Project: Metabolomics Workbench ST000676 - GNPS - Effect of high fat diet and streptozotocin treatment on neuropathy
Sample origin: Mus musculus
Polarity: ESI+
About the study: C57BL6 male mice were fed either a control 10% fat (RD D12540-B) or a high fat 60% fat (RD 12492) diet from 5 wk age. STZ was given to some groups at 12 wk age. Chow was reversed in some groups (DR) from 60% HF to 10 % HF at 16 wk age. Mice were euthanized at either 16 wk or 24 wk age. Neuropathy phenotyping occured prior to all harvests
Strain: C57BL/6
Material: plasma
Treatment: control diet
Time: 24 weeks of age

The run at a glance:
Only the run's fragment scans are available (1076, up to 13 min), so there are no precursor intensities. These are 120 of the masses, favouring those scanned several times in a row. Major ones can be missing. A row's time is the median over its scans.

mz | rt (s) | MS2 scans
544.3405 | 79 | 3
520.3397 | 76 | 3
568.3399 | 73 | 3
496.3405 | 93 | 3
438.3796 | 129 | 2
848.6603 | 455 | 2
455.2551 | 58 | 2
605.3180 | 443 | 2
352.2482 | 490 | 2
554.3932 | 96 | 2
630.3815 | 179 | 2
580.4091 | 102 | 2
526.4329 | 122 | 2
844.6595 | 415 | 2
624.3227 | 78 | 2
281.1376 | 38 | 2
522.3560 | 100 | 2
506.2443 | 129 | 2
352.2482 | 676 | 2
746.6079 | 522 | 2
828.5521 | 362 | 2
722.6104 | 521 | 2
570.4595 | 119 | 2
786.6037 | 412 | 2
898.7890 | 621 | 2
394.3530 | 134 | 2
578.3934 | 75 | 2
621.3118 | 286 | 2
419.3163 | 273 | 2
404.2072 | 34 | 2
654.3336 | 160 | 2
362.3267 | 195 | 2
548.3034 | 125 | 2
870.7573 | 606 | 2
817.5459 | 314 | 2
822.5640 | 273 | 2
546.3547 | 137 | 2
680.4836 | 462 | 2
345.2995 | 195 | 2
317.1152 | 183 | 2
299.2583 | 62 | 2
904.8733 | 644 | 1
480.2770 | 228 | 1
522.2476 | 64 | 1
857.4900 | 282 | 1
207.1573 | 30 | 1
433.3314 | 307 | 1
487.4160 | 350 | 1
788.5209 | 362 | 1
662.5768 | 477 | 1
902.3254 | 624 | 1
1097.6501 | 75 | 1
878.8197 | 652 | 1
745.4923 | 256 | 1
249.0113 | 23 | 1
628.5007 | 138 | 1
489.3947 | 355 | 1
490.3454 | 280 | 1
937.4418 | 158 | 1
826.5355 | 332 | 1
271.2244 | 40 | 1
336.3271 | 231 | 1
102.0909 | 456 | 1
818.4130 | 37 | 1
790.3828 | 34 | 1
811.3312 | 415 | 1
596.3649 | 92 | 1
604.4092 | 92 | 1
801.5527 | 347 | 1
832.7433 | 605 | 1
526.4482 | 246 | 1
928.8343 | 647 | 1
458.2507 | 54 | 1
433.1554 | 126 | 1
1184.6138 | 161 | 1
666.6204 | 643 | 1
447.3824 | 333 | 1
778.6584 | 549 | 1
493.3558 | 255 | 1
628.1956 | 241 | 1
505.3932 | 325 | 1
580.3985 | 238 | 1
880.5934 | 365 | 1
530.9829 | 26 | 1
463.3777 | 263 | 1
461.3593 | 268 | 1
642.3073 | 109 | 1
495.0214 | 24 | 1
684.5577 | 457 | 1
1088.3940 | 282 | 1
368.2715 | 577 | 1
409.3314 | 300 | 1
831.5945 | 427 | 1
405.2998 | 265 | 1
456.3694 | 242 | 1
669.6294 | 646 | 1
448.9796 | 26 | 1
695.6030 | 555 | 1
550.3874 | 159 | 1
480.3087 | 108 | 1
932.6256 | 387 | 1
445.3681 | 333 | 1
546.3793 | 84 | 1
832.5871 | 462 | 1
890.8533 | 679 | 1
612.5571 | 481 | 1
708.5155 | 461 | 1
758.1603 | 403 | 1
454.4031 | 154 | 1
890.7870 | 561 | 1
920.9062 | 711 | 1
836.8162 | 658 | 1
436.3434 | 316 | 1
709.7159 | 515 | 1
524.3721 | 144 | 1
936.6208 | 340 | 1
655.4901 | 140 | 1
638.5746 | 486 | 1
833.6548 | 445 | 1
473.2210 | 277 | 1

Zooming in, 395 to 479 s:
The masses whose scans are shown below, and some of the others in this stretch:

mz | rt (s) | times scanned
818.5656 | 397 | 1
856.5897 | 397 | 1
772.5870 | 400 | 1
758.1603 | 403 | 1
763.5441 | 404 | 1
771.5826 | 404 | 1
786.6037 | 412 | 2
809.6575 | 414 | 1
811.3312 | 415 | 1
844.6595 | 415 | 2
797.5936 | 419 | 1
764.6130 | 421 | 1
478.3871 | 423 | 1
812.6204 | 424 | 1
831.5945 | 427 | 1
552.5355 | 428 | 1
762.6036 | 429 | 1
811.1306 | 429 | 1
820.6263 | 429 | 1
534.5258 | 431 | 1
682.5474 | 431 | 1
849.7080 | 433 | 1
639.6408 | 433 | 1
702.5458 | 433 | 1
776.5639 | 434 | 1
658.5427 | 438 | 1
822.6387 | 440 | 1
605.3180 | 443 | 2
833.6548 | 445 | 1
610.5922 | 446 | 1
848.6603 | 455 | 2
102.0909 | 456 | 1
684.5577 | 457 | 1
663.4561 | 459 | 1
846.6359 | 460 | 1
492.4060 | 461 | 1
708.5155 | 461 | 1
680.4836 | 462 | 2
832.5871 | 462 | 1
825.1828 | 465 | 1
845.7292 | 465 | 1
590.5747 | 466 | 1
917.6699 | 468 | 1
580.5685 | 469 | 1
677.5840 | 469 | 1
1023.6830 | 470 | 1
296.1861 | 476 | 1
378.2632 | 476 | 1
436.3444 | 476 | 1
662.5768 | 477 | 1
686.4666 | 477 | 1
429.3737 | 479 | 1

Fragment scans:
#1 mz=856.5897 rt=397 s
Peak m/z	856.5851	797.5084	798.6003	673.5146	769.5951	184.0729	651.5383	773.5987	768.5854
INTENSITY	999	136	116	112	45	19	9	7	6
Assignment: Ion C48H84NNaO8P+, likely [M+Na]+ of C48H84NO8P; structure open. Class: Glycerophospholipids.
Peaks:
797.5084 = C45H75NaO8P+ loss of C3H9N
856.5851 = precursor

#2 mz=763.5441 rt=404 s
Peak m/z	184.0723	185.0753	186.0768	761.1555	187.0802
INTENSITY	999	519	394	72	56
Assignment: Ion formula probably C44H77NO7P+. The selected precursor is its M+1 isotope peak.

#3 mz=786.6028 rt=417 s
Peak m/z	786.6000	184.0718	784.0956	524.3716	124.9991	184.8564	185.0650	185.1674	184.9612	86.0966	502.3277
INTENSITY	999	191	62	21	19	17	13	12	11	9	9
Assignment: Level 3: PC 36:2 | C44H84NO8P | [M+H]+. Only the total of carbons and double bonds is known.
Peaks:
86.0966 = C5H12N+
124.9991 = C2H6O4P+
184.0718 = C5H15NO4P+
502.3277 = C26H49NO6P+
524.3716 = C26H55NO7P+
786.6000 = precursor

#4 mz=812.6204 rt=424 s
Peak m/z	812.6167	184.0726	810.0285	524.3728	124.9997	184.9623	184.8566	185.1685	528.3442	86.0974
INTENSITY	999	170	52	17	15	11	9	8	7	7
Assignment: Level 3: PC 38:3 | C46H86NO8P | [M+H]+.
Peaks:
86.0974 = C5H12N+
124.9997 = C2H6O4P+
184.0726 = C5H15NO4P+
524.3728 = C26H55NO7P+
528.3442 = C28H51NO6P+
812.6167 = precursor

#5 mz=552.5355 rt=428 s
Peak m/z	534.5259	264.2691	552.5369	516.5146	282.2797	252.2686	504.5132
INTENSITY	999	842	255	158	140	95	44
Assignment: Cer 18:1;O2/17:0, C35H69NO3, [M+H]+; ceramide by its class-specific fragments. Double-bond positions are not determined.
Peaks:
252.2686 = C17H34N+
264.2691 = C18H34N+
282.2797 = C18H36NO+
504.5132 = C34H66NO+ loss of CH4O2
516.5146 = C35H66NO+ loss of 2 H2O
534.5259 = C35H68NO2+ loss of H2O
552.5369 = precursor

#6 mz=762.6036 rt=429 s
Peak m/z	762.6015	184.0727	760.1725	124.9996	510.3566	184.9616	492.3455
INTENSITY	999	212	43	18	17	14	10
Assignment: phosphatidylcholine; PC 34:0; C42H84NO8P; [M+H]+.
Peaks:
124.9996 = C2H6O4P+
184.0727 = C5H15NO4P+
492.3455 = C25H51NO6P+
510.3566 = C25H53NO7P+
762.6015 = precursor

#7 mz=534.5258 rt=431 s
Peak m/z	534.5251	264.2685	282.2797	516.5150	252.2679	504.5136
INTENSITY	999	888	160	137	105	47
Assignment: Elutes with scan 5, and together they fit one molecule, C35H69NO3, as [M+H]+ there and [M+H-H2O]+ here. The ion is then C35H68NO2+.
Peaks:
252.2679 = C17H34N+
264.2685 = C18H34N+
282.2797 = C18H36NO+
504.5136 = C34H66NO+ loss of CH2O
516.5150 = C35H66NO+ loss of H2O
534.5251 = precursor

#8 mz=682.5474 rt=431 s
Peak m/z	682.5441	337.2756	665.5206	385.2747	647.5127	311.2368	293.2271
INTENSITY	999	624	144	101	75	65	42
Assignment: The ion is C43H72NO5+. Class: Glycerolipids.
Peaks:
293.2271 = C22H29+
311.2368 = C22H31O+
385.2747 = C25H37O3+
682.5441 = precursor

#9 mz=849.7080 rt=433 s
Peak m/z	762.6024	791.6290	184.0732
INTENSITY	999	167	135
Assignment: The ion is C47H98N2O8P+.
Peaks:
184.0732 = C5H15NO4P+
762.6024 = C42H85NO8P+ loss of C5H13N
791.6290 = C43H88N2O8P+ loss of C4H10

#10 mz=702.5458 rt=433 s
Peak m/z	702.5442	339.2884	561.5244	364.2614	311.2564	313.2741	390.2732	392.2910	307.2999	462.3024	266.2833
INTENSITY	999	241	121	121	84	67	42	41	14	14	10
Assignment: Ion C39H77NO7P+, likely [M+H]+ of C39H76NO7P; structure open.
Peaks:
266.2833 = C18H36N+
307.2999 = C21H39O+
311.2564 = C19H35O3+
313.2741 = C19H37O3+
339.2884 = C21H39O3+
392.2910 = C20H43NO4P+
561.5244 = C37H69O3+
702.5442 = precursor

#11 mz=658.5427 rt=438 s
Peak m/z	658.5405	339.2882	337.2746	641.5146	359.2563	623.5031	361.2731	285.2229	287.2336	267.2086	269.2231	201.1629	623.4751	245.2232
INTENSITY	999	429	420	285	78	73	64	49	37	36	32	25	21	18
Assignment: Fragments are those of a diacylglycerol. Mass fits DG 38:6, C41H68O5, as [M+NH4]+.
Peaks:
201.1629 = C15H21+
267.2086 = C20H27+
285.2229 = C20H29O+
337.2746 = C21H37O3+
339.2882 = C21H39O3+
359.2563 = C23H35O3+
361.2731 = C23H37O3+
623.5031 = C41H67O4+ loss of H2O + NH3
641.5146 = C41H69O5+ loss of NH3
658.5405 = precursor

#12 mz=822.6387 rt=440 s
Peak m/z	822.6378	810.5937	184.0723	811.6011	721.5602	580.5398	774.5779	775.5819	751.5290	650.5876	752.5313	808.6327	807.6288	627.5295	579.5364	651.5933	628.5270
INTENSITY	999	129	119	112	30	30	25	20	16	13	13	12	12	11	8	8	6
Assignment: [M+H]+ of PC O-40:5, C48H88NO7P (rule-based lipid annotation). Only the total of carbons and double bonds is known.
Peaks:
184.0723 = C5H15NO4P+
579.5364 = C37H71O4+
628.5270 = C40H70NO4+
774.5779 = C46H81NO6P+
775.5819 = C46H82NO6P+•
822.6378 = precursor

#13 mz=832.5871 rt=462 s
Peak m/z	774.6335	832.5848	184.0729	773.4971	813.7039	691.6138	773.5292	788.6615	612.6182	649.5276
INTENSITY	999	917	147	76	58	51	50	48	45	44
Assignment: Ion formula probably C48H83NO8P+.

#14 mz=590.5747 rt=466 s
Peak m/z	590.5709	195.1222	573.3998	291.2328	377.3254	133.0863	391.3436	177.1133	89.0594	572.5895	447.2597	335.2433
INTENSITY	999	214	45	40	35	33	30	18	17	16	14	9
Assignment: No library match. Formula: undetermined. Fragments with one fitting formula: 133.0863 C6H13O3+, 89.0594 C4H9O2+. Often a marker: 133.0863 (polyethylene glycol unit); isomers are possible.

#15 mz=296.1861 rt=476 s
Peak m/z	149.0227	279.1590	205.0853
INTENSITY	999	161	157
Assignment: Likely Dibutyl phthalate, CCCCOC(=O)c1ccccc1C(=O)OCCCC or a close isomer (C16H22O4, [M+NH4]+). Class: Benzene and substituted derivatives.
Peaks:
149.0227 = C8H5O3+
279.1590 = C16H23O4+ loss of NH3
Structure candidates for C16H22O4 [M+NH4]+, most likely first:
Dibutyl phthalate, CCCCOC(=O)c1ccccc1C(=O)OCCCC 0.45
Diisobutyl phthalate, CC(C)COC(=O)c1ccccc1C(=O)OCC(C)C 0.03
not listed 0.52

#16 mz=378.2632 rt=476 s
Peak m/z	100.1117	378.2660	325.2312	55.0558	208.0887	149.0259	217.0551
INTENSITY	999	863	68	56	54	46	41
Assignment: Ion C22H36NO4+, likely [M+H]+ of C22H35NO4; structure open. Class: Benzene and substituted derivatives. A better scan would help confirm this.
Peaks:
100.1117 = C6H14N+
378.2660 = precursor
Structure candidates for C22H35NO4 [M+H]+, most likely first:
CCCCCCCCOC(=O)c1ccccc1C(=O)OCCN(CC)CC 0.12
not listed 0.88

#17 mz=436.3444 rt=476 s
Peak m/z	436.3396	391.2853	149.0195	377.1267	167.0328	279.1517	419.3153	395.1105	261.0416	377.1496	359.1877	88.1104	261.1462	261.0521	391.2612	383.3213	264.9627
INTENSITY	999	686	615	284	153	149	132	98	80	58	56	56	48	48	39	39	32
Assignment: Ion formula probably C26H46NO4+. A better scan would help confirm this.

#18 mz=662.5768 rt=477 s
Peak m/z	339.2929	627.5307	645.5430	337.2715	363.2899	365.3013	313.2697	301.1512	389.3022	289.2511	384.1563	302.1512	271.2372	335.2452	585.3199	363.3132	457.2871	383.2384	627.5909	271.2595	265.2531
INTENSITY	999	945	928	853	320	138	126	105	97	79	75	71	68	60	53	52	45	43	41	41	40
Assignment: The ion is C41H76NO5+. Class: Glycerolipids.
Peaks:
265.2531 = C18H33O+
289.2511 = C20H33O+
337.2715 = C21H37O3+
339.2929 = C24H37N+•
363.2899 = C23H39O3+
389.3022 = C25H41O3+
627.5307 = C41H71O4+ loss of H2O + NH3
645.5430 = C41H73O5+ loss of NH3

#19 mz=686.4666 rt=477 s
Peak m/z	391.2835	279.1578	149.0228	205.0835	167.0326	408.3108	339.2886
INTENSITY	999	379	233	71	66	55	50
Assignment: Ion formula probably C40H64NO8+. This ion alone may not settle the call.
Peaks:
149.0228 = C8H5O3+
167.0326 = C8H7O4+
279.1578 = C16H23O4+
339.2886 = C21H39O3+
391.2835 = C24H39O4+
408.3108 = C24H42NO4+

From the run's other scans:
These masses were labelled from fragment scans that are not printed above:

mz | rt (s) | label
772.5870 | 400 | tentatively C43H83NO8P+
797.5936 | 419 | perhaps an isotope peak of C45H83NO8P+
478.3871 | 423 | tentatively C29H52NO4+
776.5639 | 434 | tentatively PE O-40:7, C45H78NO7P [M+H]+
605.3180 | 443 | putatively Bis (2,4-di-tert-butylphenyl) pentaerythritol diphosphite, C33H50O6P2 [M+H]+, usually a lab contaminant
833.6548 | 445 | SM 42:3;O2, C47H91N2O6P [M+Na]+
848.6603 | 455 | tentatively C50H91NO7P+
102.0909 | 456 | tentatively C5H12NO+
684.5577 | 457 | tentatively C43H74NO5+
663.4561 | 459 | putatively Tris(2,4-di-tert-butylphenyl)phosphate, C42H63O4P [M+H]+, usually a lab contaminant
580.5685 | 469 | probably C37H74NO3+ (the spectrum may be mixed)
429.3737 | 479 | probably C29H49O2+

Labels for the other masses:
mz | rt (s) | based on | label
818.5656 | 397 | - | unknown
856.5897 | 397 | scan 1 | probably C48H84NO8P [M+Na]+
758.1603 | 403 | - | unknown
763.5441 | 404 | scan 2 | perhaps an isotope peak of C44H77NO7P+
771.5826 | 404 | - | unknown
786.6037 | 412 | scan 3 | PC 36:2, C44H84NO8P [M+H]+
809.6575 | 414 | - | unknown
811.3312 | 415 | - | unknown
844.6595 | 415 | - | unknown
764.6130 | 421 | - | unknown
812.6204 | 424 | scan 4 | PC 38:3, C46H86NO8P [M+H]+
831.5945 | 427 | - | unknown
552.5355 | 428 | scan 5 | Cer 18:1;O2/17:0, C35H69NO3 [M+H]+
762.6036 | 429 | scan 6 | PC 34:0, C42H84NO8P [M+H]+
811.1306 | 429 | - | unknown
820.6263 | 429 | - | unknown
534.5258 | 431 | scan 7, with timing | probably [M+H-H2O]+ of the molecule that gives 552.5355 (Cer 18:1;O2/17:0)
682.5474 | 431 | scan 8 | C43H72NO5+
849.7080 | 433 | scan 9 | C47H98N2O8P+
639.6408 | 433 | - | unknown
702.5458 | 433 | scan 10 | probably C39H76NO7P [M+H]+
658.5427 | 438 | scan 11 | DG 38:6, C41H68O5 [M+NH4]+
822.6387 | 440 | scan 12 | PC O-40:5, C48H88NO7P [M+H]+
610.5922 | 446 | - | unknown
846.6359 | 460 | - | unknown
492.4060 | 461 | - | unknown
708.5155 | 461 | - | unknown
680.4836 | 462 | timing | probably [M+NH4]+ of the molecule that gives 663.4561 (putatively Tris(2,4-di-tert-butylphenyl)phosphate), usually a lab contaminant
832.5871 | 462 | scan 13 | tentatively C48H83NO8P+
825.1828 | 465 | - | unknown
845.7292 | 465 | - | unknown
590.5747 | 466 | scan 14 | unknown
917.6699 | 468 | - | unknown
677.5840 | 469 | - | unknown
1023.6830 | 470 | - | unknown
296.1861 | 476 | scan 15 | likely Dibutyl phthalate or an isomer, C16H22O4 [M+NH4]+, usually a lab contaminant
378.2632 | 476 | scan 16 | probably C22H35NO4 [M+H]+
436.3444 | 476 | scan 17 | tentatively C26H46NO4+
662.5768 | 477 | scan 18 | C41H76NO5+
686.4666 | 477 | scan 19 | tentatively C40H64NO8+

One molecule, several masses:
- At 428 s, 2 masses probably come from one molecule, Cer 18:1;O2/17:0 (C35H69NO3): 552.5355 [M+H]+ and 534.5258 [M+H-H2O]+.
- At 459 s, 2 masses probably come from one molecule, putatively Tris(2,4-di-tert-butylphenyl)phosphate (C42H63O4P), usually a lab contaminant: 663.4561 [M+H]+ and 680.4836 [M+NH4]+.